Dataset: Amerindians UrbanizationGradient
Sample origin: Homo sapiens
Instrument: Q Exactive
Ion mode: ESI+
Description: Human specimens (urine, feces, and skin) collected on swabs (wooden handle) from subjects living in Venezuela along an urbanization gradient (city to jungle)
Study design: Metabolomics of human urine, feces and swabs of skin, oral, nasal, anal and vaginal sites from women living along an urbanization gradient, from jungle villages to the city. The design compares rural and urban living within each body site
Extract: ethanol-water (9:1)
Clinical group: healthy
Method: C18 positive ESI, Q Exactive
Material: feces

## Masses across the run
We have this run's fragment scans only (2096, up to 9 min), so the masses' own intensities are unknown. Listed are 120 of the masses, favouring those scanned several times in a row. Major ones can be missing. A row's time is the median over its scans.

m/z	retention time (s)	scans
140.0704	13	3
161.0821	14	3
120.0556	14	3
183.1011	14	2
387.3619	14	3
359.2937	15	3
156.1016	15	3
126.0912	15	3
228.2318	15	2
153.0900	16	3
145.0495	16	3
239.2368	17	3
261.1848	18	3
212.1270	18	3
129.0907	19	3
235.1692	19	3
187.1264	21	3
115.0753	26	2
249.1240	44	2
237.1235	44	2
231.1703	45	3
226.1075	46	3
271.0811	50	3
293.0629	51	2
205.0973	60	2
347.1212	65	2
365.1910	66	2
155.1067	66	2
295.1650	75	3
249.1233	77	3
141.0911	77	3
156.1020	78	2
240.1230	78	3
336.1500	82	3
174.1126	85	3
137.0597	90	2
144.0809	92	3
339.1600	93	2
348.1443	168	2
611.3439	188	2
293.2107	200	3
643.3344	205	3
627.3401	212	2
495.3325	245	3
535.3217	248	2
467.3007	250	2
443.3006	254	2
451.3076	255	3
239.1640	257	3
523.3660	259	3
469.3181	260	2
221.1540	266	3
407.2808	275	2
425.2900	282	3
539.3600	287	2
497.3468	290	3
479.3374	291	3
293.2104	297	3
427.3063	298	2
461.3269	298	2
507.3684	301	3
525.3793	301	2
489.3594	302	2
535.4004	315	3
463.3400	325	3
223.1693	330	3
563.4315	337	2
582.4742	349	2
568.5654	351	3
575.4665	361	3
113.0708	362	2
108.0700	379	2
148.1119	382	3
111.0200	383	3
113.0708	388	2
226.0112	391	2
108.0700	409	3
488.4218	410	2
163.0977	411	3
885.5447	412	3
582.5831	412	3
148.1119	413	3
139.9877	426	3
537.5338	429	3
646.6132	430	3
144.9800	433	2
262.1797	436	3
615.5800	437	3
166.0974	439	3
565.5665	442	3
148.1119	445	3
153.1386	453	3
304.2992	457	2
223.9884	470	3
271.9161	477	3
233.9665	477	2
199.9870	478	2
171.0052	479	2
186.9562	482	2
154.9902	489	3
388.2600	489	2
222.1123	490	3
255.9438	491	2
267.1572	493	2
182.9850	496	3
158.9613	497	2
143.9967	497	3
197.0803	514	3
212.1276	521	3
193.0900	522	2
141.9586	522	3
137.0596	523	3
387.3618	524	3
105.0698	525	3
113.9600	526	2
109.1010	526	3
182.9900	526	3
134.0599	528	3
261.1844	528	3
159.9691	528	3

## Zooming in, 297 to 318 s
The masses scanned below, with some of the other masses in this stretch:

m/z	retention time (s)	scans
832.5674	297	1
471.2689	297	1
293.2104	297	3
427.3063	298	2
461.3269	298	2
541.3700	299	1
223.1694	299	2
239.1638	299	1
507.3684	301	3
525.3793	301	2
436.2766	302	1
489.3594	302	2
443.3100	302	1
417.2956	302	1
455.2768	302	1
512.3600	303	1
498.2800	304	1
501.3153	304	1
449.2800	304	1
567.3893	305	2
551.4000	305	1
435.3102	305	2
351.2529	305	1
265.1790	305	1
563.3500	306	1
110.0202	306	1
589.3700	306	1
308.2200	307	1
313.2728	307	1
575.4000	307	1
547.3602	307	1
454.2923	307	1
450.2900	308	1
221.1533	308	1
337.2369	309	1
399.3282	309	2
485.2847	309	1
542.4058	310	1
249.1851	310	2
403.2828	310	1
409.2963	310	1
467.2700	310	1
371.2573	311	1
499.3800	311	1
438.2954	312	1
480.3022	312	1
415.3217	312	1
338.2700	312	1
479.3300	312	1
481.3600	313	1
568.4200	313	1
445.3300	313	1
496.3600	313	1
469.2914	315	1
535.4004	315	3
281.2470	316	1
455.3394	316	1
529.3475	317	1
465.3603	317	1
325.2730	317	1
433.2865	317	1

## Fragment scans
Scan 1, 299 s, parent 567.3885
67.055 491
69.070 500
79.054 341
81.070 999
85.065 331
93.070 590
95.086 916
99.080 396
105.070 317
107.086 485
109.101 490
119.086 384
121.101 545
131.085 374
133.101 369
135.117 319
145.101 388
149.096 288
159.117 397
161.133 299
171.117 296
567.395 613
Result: Small ions: 171.117 C13H15+, 161.133 C12H17+, 159.117 C12H15+, 145.101 C11H13+, 135.117 C10H15+, 133.101 C10H13+, 131.085 C10H11+, 119.086 C9H11+, 109.101 C8H13+, 107.086 C8H11+, 105.070 C8H9+, 95.086 C7H11+, 93.070 C7H9+, 81.070 C6H9+, 79.054 C6H7+, 69.070 C5H9+, 67.055 C5H7+. Formula candidates: C32H55O8+, score 0.49. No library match.

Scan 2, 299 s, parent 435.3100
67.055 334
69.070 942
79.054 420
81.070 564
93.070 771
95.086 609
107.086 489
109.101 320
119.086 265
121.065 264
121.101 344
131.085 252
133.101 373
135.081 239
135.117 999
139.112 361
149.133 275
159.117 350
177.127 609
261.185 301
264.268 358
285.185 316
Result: The ion is C26H43O5+.
Peaks: m/z 261.185 C17H25O2+; m/z 177.127 C12H17O+; m/z 159.117 C12H15+; m/z 149.133 C11H17+; m/z 139.112 C9H15O+; m/z 135.117 C10H15+; m/z 135.081 C9H11O+; m/z 133.101 C10H13+; m/z 131.085 C10H11+; m/z 121.065 C8H9O+; m/z 119.086 C9H11+; m/z 109.101 C8H13+; m/z 107.086 C8H11+; m/z 95.086 C7H11+; m/z 93.070 C7H9+; m/z 81.070 C6H9+; m/z 79.054 C6H7+; m/z 69.070 C5H9+; m/z 67.055 C5H7+

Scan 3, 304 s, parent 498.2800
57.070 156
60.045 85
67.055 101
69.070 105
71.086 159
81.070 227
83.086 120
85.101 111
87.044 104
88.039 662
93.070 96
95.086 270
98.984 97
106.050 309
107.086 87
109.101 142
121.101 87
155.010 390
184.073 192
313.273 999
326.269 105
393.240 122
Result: Probably LPS 16:0, C22H44NO9P, as [M+H]+. A better scan would help confirm this.
Peaks: m/z 393.240 C19H38O6P+; m/z 326.269 C19H36NO3+; m/z 313.273 C19H37O3+; m/z 184.073 C5H15NO4P+; m/z 155.010 C3H8O5P+; m/z 109.101 C8H13+; m/z 107.086 C8H11+; m/z 106.050 C3H8NO3+; m/z 98.984 H4O4P+; m/z 95.086 C7H11+; m/z 93.070 C7H9+; m/z 88.039 C3H6NO2+; m/z 87.044 C4H7O2+; m/z 85.101 C6H13+; m/z 83.086 C6H11+; m/z 81.070 C6H9+; m/z 71.086 C5H11+; m/z 69.070 C5H9+; m/z 67.055 C5H7+; m/z 60.045 C2H6NO+; m/z 57.070 C4H9+

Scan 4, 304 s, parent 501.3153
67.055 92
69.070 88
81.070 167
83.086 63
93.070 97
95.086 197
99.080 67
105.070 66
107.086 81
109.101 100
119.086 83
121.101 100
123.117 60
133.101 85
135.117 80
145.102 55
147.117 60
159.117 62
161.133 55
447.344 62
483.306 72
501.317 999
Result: Formula only (level 4): C28H46O6, [M+Na]+.
Peaks: m/z 501.317 C28H46NaO6+ precursor; m/z 483.306 C28H44NaO5+; m/z 161.133 C12H17+; m/z 159.117 C12H15+; m/z 147.117 C11H15+; m/z 145.102 C11H13+; m/z 135.117 C10H15+; m/z 133.101 C10H13+; m/z 123.117 C9H15+; m/z 119.086 C9H11+; m/z 109.101 C8H13+; m/z 107.086 C8H11+; m/z 105.070 C8H9+; m/z 99.080 C6H11O+; m/z 95.086 C7H11+; m/z 93.070 C7H9+; m/z 83.086 C6H11+; m/z 81.070 C6H9+; m/z 69.070 C5H9+; m/z 67.055 C5H7+

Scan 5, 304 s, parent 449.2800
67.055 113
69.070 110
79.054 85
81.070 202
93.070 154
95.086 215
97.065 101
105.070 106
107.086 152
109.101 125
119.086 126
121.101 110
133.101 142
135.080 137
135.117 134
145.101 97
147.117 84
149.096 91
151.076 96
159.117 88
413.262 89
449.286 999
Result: Precursor loses 2 H2O to 413.262. Formula candidates: C28H37N2O3+, score 0.65. The first would be C28H36N2O3 as [M+H]+. If C28H37N2O3+: assigned ions: 413.262 C28H33N2O+, 159.117 C12H15+, 151.076 C9H11O2+, 149.096 C10H13O+, 147.117 C11H15+, 145.101 C11H13+, 135.117 C10H15+, 135.080 C9H11O+, 133.101 C10H13+, 119.086 C9H11+, 109.101 C8H13+, 107.086 C8H11+, 105.070 C8H9+, 97.065 C6H9O+, 95.086 C7H11+, 93.070 C7H9+, 81.070 C6H9+, 79.054 C6H7+, 69.070 C5H9+, 67.055 C5H7+. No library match.

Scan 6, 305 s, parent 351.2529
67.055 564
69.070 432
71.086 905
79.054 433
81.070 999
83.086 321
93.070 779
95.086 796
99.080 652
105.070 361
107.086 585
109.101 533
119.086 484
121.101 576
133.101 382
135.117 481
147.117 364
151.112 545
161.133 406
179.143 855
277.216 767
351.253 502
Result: The ion is C21H35O4+.
Peaks: m/z 351.253 C21H35O4+ precursor; m/z 277.216 C18H29O2+; m/z 179.143 C12H19O+; m/z 161.133 C12H17+; m/z 151.112 C10H15O+; m/z 147.117 C11H15+; m/z 135.117 C10H15+; m/z 133.101 C10H13+; m/z 119.086 C9H11+; m/z 109.101 C8H13+; m/z 107.086 C8H11+; m/z 105.070 C8H9+; m/z 99.080 C6H11O+; m/z 95.086 C7H11+; m/z 93.070 C7H9+; m/z 83.086 C6H11+; m/z 81.070 C6H9+; m/z 79.054 C6H7+; m/z 71.086 C5H11+; m/z 69.070 C5H9+; m/z 67.055 C5H7+

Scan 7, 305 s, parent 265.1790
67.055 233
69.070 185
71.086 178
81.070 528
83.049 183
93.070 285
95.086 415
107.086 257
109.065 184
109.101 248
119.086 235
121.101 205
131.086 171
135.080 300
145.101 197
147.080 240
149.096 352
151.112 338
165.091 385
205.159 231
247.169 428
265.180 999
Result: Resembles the [M+H-2H2O]+ spectrum of FA 18:2;O3 (m/z 293.2111); the precursor differs by -C2H4. 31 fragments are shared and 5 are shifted. Ion formula C16H25O3+. The link is tentative.
Peaks: m/z 265.180 C16H25O3+ precursor; m/z 247.169 C16H23O2+; m/z 151.112 C10H15O+; m/z 149.096 C10H13O+; m/z 145.101 C11H13+; m/z 135.080 C9H11O+; m/z 131.086 C10H11+; m/z 119.086 C9H11+; m/z 109.101 C8H13+; m/z 109.065 C7H9O+; m/z 107.086 C8H11+; m/z 95.086 C7H11+; m/z 93.070 C7H9+; m/z 81.070 C6H9+; m/z 69.070 C5H9+; m/z 67.055 C5H7+

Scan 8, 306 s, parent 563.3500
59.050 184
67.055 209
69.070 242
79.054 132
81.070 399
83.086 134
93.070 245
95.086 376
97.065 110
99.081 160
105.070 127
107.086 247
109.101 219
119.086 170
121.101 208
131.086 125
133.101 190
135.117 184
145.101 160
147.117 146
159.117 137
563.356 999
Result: Small ions: 159.117 C12H15+, 147.117 C11H15+, 145.101 C11H13+, 135.117 C10H15+, 133.101 C10H13+, 131.086 C10H11+, 119.086 C9H11+, 109.101 C8H13+, 107.086 C8H11+, 105.070 C8H9+, 95.086 C7H11+, 93.070 C7H9+, 83.086 C6H11+, 81.070 C6H9+, 79.054 C6H7+, 69.070 C5H9+, 67.055 C5H7+, 59.050 C3H7O+. Formula candidates: C32H52O6P+, score 0.29. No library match.

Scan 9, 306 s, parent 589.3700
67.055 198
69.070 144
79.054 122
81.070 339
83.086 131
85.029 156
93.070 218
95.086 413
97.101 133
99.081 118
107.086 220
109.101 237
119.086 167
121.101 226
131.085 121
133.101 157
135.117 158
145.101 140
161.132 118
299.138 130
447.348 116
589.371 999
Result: Tentative composition C34H53O8+. This spectrum alone may not be enough to confirm it.
Peaks: m/z 589.371 C34H53O8+ precursor; m/z 447.348 C28H47O4+; m/z 161.132 C12H17+; m/z 145.101 C11H13+; m/z 135.117 C10H15+; m/z 133.101 C10H13+; m/z 131.085 C10H11+; m/z 119.086 C9H11+; m/z 109.101 C8H13+; m/z 107.086 C8H11+; m/z 99.081 C6H11O+; m/z 97.101 C7H13+; m/z 95.086 C7H11+; m/z 93.070 C7H9+; m/z 85.029 C4H5O2+; m/z 83.086 C6H11+; m/z 81.070 C6H9+; m/z 79.054 C6H7+; m/z 69.070 C5H9+; m/z 67.055 C5H7+

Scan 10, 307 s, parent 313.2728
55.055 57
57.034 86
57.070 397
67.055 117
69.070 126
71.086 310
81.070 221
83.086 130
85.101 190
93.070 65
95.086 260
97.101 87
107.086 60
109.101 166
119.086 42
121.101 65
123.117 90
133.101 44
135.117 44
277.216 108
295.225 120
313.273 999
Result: The ion is C19H37O3+. Class: Glycerolipids. May be an in-source fragment.
Peaks: m/z 313.273 C19H37O3+ precursor; m/z 135.117 C10H15+; m/z 133.101 C10H13+; m/z 123.117 C9H15+; m/z 119.086 C9H11+; m/z 109.101 C8H13+; m/z 107.086 C8H11+; m/z 97.101 C7H13+; m/z 95.086 C7H11+; m/z 93.070 C7H9+; m/z 85.101 C6H13+; m/z 83.086 C6H11+; m/z 81.070 C6H9+; m/z 71.086 C5H11+; m/z 69.070 C5H9+; m/z 67.055 C5H7+; m/z 57.070 C4H9+; m/z 57.034 C3H5O+; m/z 55.055 C4H7+

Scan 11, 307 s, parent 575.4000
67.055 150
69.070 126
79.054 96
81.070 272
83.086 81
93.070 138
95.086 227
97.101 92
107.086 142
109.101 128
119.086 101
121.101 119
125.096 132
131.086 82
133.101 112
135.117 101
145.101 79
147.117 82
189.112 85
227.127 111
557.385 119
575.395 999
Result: Small ions: 147.117 C11H15+, 145.101 C11H13+, 135.117 C10H15+, 133.101 C10H13+, 131.086 C10H11+, 119.086 C9H11+, 109.101 C8H13+, 107.086 C8H11+, 97.101 C7H13+, 95.086 C7H11+, 93.070 C7H9+, 83.086 C6H11+, 81.070 C6H9+, 79.054 C6H7+, 69.070 C5H9+, 67.055 C5H7+. Formula candidates: C31H59O7S+, score 0.13. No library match.

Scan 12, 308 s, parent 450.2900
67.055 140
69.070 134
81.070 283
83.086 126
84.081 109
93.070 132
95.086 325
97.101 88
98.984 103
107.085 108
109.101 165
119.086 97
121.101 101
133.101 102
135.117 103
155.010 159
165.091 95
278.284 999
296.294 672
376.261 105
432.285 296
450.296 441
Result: Small ions: 135.117 C10H15+, 133.101 C10H13+, 119.086 C9H11+, 109.101 C8H13+, 107.085 C8H11+, 97.101 C7H13+, 95.086 C7H11+, 93.070 C7H9+, 84.081 C5H10N+, 83.086 C6H11+, 81.070 C6H9+, 69.070 C5H9+, 67.055 C5H7+. No formula scored well. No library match.

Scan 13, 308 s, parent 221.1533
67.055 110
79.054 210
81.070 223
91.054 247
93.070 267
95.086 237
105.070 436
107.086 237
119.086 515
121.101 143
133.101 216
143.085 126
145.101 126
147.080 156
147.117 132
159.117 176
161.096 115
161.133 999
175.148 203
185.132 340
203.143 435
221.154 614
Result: Level 3: related to the [M+H-H2O]+ ion of Walleminone, C=C1CC(O)C(O)C(C)C(=O)CC2C1CC2(C)C, with -CH2 (-14.0157 Da). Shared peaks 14, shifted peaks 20. That gives C14H21O2+. The link is tentative.
Peaks: m/z 221.154 C14H21O2+ precursor; m/z 203.143 C14H19O+; m/z 185.132 C14H17+; m/z 175.148 C13H19+; m/z 161.133 C12H17+; m/z 161.096 C11H13O+; m/z 159.117 C12H15+; m/z 147.117 C11H15+; m/z 147.080 C10H11O+; m/z 145.101 C11H13+; m/z 143.085 C11H11+; m/z 133.101 C10H13+; m/z 119.086 C9H11+; m/z 107.086 C8H11+; m/z 105.070 C8H9+; m/z 95.086 C7H11+; m/z 93.070 C7H9+; m/z 91.054 C7H7+; m/z 81.070 C6H9+; m/z 79.054 C6H7+; m/z 67.055 C5H7+

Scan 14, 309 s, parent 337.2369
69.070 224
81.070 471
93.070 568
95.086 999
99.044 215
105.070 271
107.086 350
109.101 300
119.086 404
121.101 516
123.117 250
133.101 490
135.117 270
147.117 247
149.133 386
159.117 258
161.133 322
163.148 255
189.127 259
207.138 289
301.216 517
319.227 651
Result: The ion is C20H33O4+.
Peaks: m/z 319.227 C20H31O3+; m/z 301.216 C20H29O2+; m/z 207.138 C13H19O2+; m/z 189.127 C13H17O+; m/z 163.148 C12H19+; m/z 161.133 C12H17+; m/z 159.117 C12H15+; m/z 149.133 C11H17+; m/z 147.117 C11H15+; m/z 135.117 C10H15+; m/z 133.101 C10H13+; m/z 123.117 C9H15+; m/z 119.086 C9H11+; m/z 109.101 C8H13+; m/z 107.086 C8H11+; m/z 105.070 C8H9+; m/z 99.044 C5H7O2+; m/z 95.086 C7H11+; m/z 93.070 C7H9+; m/z 81.070 C6H9+; m/z 69.070 C5H9+

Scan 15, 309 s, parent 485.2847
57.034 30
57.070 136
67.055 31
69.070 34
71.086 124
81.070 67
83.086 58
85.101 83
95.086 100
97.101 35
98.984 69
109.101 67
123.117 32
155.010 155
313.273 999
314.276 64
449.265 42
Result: C22H45O9P, [M+H]+: LPG 16:0 or an isomer (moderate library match). Branching and the place of the chain on the backbone are not determined. Class: lysophosphatidylglycerol.
Peaks: m/z 449.265 C22H42O7P+; m/z 313.273 C19H37O3+; m/z 155.010 C3H8O5P+; m/z 109.101 C8H13+

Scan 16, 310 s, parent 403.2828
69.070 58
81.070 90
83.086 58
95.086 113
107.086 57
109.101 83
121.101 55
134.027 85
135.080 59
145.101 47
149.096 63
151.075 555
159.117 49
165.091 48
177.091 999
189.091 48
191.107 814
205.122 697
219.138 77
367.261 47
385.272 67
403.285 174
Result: The ion is C25H39O4+. Class: Prenol lipids.
Peaks: m/z 403.285 C25H39O4+ precursor; m/z 385.272 C25H37O3+; m/z 367.261 C25H35O2+; m/z 219.138 C14H19O2+; m/z 205.122 C13H17O2+; m/z 191.107 C12H15O2+; m/z 189.091 C12H13O2+; m/z 177.091 C11H13O2+; m/z 165.091 C10H13O2+; m/z 159.117 C12H15+; m/z 151.075 C9H11O2+; m/z 149.096 C10H13O+; m/z 145.101 C11H13+; m/z 135.080 C9H11O+; m/z 109.101 C8H13+; m/z 107.086 C8H11+; m/z 95.086 C7H11+; m/z 83.086 C6H11+; m/z 81.070 C6H9+; m/z 69.070 C5H9+

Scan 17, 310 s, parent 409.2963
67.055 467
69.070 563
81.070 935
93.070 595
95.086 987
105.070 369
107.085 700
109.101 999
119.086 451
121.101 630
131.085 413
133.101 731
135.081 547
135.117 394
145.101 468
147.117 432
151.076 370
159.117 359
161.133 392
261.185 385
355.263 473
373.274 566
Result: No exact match. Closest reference: Deoxycholic acid, CC(CCC(=O)O)C1CCC2C3CCC4CC(O)CCC4(C)C3CC(O)C12C ([M+H-H2O]+ 375.2894), shifted by +34.0055 (+H2O2). 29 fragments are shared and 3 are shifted. That gives C24H41O5+. The link is tentative.
Peaks: m/z 373.274 C24H37O3+; m/z 355.263 C24H35O2+; m/z 261.185 C17H25O2+; m/z 161.133 C12H17+; m/z 159.117 C12H15+; m/z 147.117 C11H15+; m/z 145.101 C11H13+; m/z 135.117 C10H15+; m/z 133.101 C10H13+; m/z 131.085 C10H11+; m/z 119.086 C9H11+; m/z 109.101 C8H13+; m/z 107.085 C8H11+; m/z 105.070 C8H9+; m/z 95.086 C7H11+; m/z 93.070 C7H9+; m/z 81.070 C6H9+; m/z 69.070 C5H9+; m/z 67.055 C5H7+

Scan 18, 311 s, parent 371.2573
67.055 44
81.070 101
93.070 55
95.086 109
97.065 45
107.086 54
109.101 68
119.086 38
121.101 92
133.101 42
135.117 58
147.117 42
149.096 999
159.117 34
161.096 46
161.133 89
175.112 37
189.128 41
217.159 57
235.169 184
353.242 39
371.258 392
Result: Likely 3-oxochola-4,6-dien-24-oate, CC(CCC(=O)O)C1CCC2C3C=CC4=CC(=O)CCC4(C)C3CCC12C (C24H34O3, [M+H]+). Class: Steroids and steroid derivatives.
Peaks: m/z 371.258 C24H35O3+ precursor; m/z 235.169 C15H23O2+; m/z 217.159 C15H21O+; m/z 189.128 C13H17O+; m/z 161.133 C12H17+; m/z 161.096 C11H13O+; m/z 149.096 C10H13O+; m/z 147.117 C11H15+; m/z 135.117 C10H15+; m/z 133.101 C10H13+; m/z 109.101 C8H13+; m/z 107.086 C8H11+; m/z 97.065 C6H9O+; m/z 95.086 C7H11+; m/z 93.070 C7H9+; m/z 81.070 C6H9+; m/z 67.055 C5H7+
Candidates for C24H34O3 [M+H]+, with the chance of each: 3-oxochola-4,6-dien-24-oate, CC(CCC(=O)O)C1CCC2C3C=CC4=CC(=O)CCC4(C)C3CCC12C, p=86%; other, p=14%

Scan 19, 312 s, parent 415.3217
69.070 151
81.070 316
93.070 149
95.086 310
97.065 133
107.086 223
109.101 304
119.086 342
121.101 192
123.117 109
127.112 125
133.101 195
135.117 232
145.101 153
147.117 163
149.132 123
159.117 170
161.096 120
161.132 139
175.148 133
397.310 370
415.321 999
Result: The ion is C27H43O3+. Class: Steroids and steroid derivatives.
Peaks: m/z 415.321 C27H43O3+ precursor; m/z 397.310 C27H41O2+; m/z 175.148 C13H19+; m/z 161.132 C12H17+; m/z 161.096 C11H13O+; m/z 159.117 C12H15+; m/z 149.132 C11H17+; m/z 147.117 C11H15+; m/z 145.101 C11H13+; m/z 135.117 C10H15+; m/z 133.101 C10H13+; m/z 127.112 C8H15O+; m/z 123.117 C9H15+; m/z 119.086 C9H11+; m/z 109.101 C8H13+; m/z 107.086 C8H11+; m/z 97.065 C6H9O+; m/z 95.086 C7H11+; m/z 93.070 C7H9+; m/z 81.070 C6H9+; m/z 69.070 C5H9+

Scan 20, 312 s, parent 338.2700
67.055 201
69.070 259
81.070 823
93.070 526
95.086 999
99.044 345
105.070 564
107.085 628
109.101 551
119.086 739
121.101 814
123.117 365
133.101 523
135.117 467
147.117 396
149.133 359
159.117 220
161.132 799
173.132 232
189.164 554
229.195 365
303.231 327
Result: C20H36NO3+; most likely C20H32O3 as [M+NH4]+. No structure assigned.
Peaks: m/z 303.231 C20H31O2+; m/z 229.195 C17H25+; m/z 189.164 C14H21+; m/z 173.132 C13H17+; m/z 161.132 C12H17+; m/z 159.117 C12H15+; m/z 149.133 C11H17+; m/z 147.117 C11H15+; m/z 135.117 C10H15+; m/z 133.101 C10H13+; m/z 123.117 C9H15+; m/z 119.086 C9H11+; m/z 109.101 C8H13+; m/z 107.085 C8H11+; m/z 105.070 C8H9+; m/z 99.044 C5H7O2+; m/z 95.086 C7H11+; m/z 93.070 C7H9+; m/z 81.070 C6H9+; m/z 69.070 C5H9+; m/z 67.055 C5H7+

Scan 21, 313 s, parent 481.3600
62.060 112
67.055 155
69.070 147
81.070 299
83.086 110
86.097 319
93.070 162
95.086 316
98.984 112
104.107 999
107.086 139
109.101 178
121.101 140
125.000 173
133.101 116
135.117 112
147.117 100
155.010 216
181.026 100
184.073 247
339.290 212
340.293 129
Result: Small ions: 147.117 C11H15+, 135.117 C10H15+, 133.101 C10H13+, 109.101 C8H13+, 107.086 C8H11+, 104.107 C5H14NO+, 95.086 C7H11+, 93.070 C7H9+, 86.097 C5H12N+, 83.086 C6H11+, 81.070 C6H9+, 69.070 C5H9+, 67.055 C5H7+, 62.060 C2H8NO+. Possible markers: 104.107 (choline). No formula scored well. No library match.

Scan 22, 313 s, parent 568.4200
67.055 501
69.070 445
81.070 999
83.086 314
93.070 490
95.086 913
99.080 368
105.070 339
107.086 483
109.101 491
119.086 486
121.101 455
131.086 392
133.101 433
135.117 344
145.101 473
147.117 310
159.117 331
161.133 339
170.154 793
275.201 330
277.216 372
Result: Tentative composition C32H58NO7+.
Peaks: m/z 277.216 C18H29O2+; m/z 275.201 C18H27O2+; m/z 170.154 C10H20NO+; m/z 161.133 C12H17+; m/z 159.117 C12H15+; m/z 147.117 C11H15+; m/z 145.101 C11H13+; m/z 135.117 C10H15+; m/z 133.101 C10H13+; m/z 131.086 C10H11+; m/z 119.086 C9H11+; m/z 109.101 C8H13+; m/z 107.086 C8H11+; m/z 105.070 C8H9+; m/z 99.080 C6H11O+; m/z 95.086 C7H11+; m/z 93.070 C7H9+; m/z 83.086 C6H11+; m/z 81.070 C6H9+; m/z 69.070 C5H9+; m/z 67.055 C5H7+

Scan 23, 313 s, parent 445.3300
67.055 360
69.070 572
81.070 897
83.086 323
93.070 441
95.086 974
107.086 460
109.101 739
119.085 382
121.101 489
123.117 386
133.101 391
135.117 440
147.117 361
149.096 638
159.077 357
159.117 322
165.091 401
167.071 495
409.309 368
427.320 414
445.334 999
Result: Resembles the [M+H]+ spectrum of Ergosterol peroxide (CC(C)C(C)C=CC(C)C1CCC2C1(C)CCC1C23C=CC2(CC(O)CCC12C)OO3, m/z 429.3363); the precursor differs by +O. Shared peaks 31, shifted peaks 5. Likely C28H44O4, observed as [M+H]+. Most simply an extra oxygen (hydroxylated or oxidized form), position undetermined. The formula is firmer than the structure.
Peaks: m/z 445.334 C28H45O4+ precursor; m/z 427.320 C28H43O3+; m/z 409.309 C28H41O2+; m/z 165.091 C10H13O2+; m/z 159.117 C12H15+; m/z 149.096 C10H13O+; m/z 147.117 C11H15+; m/z 135.117 C10H15+; m/z 133.101 C10H13+; m/z 123.117 C9H15+; m/z 119.085 C9H11+; m/z 109.101 C8H13+; m/z 107.086 C8H11+; m/z 95.086 C7H11+; m/z 93.070 C7H9+; m/z 83.086 C6H11+; m/z 81.070 C6H9+; m/z 69.070 C5H9+; m/z 67.055 C5H7+

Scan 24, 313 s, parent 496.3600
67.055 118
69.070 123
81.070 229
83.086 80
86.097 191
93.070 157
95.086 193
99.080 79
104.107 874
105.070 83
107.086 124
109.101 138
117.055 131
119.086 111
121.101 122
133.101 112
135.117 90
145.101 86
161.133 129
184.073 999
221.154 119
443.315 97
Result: Small ions: 161.133 C12H17+, 145.101 C11H13+, 135.117 C10H15+, 133.101 C10H13+, 119.086 C9H11+, 117.055 C5H9O3+, 109.101 C8H13+, 107.086 C8H11+, 105.070 C8H9+, 104.107 C5H14NO+, 95.086 C7H11+, 93.070 C7H9+, 86.097 C5H12N+, 83.086 C6H11+, 81.070 C6H9+, 69.070 C5H9+, 67.055 C5H7+. Possible markers: 104.107 (choline). No formula scored well. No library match.

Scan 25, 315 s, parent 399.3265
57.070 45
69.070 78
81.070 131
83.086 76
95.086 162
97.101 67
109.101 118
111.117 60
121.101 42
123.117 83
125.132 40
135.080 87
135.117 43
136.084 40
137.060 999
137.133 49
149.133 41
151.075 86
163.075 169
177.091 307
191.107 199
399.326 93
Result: C27H43O2+; most likely C27H42O2 as [M+H]+. No structure assigned. Class: Prenol lipids.
Peaks: m/z 399.326 C27H43O2+ precursor; m/z 191.107 C12H15O2+; m/z 177.091 C11H13O2+; m/z 163.075 C10H11O2+; m/z 151.075 C9H11O2+; m/z 149.133 C11H17+; m/z 137.133 C10H17+; m/z 137.060 C8H9O2+; m/z 135.117 C10H15+; m/z 135.080 C9H11O+; m/z 123.117 C9H15+; m/z 111.117 C8H15+; m/z 109.101 C8H13+; m/z 97.101 C7H13+; m/z 95.086 C7H11+; m/z 83.086 C6H11+; m/z 81.070 C6H9+; m/z 69.070 C5H9+; m/z 57.070 C4H9+

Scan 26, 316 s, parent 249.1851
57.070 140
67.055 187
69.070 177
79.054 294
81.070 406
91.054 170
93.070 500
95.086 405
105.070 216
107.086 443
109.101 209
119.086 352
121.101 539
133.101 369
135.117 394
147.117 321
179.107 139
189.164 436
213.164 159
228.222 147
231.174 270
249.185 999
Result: The ion is C16H25O2+.
Peaks: m/z 249.185 C16H25O2+ precursor; m/z 231.174 C16H23O+; m/z 213.164 C16H21+; m/z 189.164 C14H21+; m/z 179.107 C11H15O2+; m/z 147.117 C11H15+; m/z 135.117 C10H15+; m/z 133.101 C10H13+; m/z 119.086 C9H11+; m/z 109.101 C8H13+; m/z 107.086 C8H11+; m/z 105.070 C8H9+; m/z 95.086 C7H11+; m/z 93.070 C7H9+; m/z 91.054 C7H7+; m/z 81.070 C6H9+; m/z 79.054 C6H7+; m/z 69.070 C5H9+; m/z 67.055 C5H7+; m/z 57.070 C4H9+

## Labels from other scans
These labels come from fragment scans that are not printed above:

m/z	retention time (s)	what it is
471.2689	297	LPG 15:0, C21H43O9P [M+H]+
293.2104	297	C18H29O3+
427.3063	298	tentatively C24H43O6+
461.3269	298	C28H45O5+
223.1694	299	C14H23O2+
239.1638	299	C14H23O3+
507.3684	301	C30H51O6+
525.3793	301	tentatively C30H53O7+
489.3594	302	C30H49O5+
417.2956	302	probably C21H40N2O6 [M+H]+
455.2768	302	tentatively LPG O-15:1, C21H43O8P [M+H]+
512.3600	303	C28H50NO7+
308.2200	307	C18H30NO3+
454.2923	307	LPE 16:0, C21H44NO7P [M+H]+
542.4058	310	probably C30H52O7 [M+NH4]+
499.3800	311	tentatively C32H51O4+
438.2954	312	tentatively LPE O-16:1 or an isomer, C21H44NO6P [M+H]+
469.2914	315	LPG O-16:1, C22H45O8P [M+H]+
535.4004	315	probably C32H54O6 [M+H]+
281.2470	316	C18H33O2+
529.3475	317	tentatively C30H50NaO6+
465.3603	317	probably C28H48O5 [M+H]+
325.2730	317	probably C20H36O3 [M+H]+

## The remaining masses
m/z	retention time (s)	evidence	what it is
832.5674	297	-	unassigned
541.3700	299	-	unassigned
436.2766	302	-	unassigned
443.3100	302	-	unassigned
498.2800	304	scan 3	likely LPS 16:0, C22H44NO9P [M+H]+
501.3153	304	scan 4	probably C28H46O6 [M+Na]+
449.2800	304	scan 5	unassigned
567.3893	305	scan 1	unassigned
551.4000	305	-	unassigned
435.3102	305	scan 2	C26H43O5+
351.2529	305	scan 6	C21H35O4+
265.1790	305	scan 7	C16H25O3+
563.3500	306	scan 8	unassigned
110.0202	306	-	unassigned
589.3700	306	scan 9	tentatively C34H53O8+
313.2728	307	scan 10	C19H37O3+
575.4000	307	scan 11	unassigned
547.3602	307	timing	probably [M+Na]+ of the molecule that gives 542.4058 (C30H52O7)
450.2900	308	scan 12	unassigned
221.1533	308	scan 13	C14H21O2+
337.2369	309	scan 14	C20H33O4+
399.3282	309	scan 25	probably C27H42O2 [M+H]+
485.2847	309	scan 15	tentatively LPG 16:0 or an isomer, C22H45O9P [M+H]+
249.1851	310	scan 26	C16H25O2+
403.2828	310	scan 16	C25H39O4+
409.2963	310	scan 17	C24H41O5+
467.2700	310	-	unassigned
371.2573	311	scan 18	likely 3-oxochola-4,6-dien-24-oate, C24H34O3 [M+H]+
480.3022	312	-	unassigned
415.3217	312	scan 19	C27H43O3+
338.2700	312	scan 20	probably C20H32O3 [M+NH4]+
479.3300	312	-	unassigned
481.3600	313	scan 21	unassigned
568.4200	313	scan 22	tentatively C32H58NO7+
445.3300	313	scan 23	probably C28H44O4 [M+H]+
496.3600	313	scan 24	unassigned
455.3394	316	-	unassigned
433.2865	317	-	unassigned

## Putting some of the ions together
- At 310 s, 2 masses probably come from one molecule, C30H52O7: 542.4058 [M+NH4]+ and 547.3602 [M+Na]+.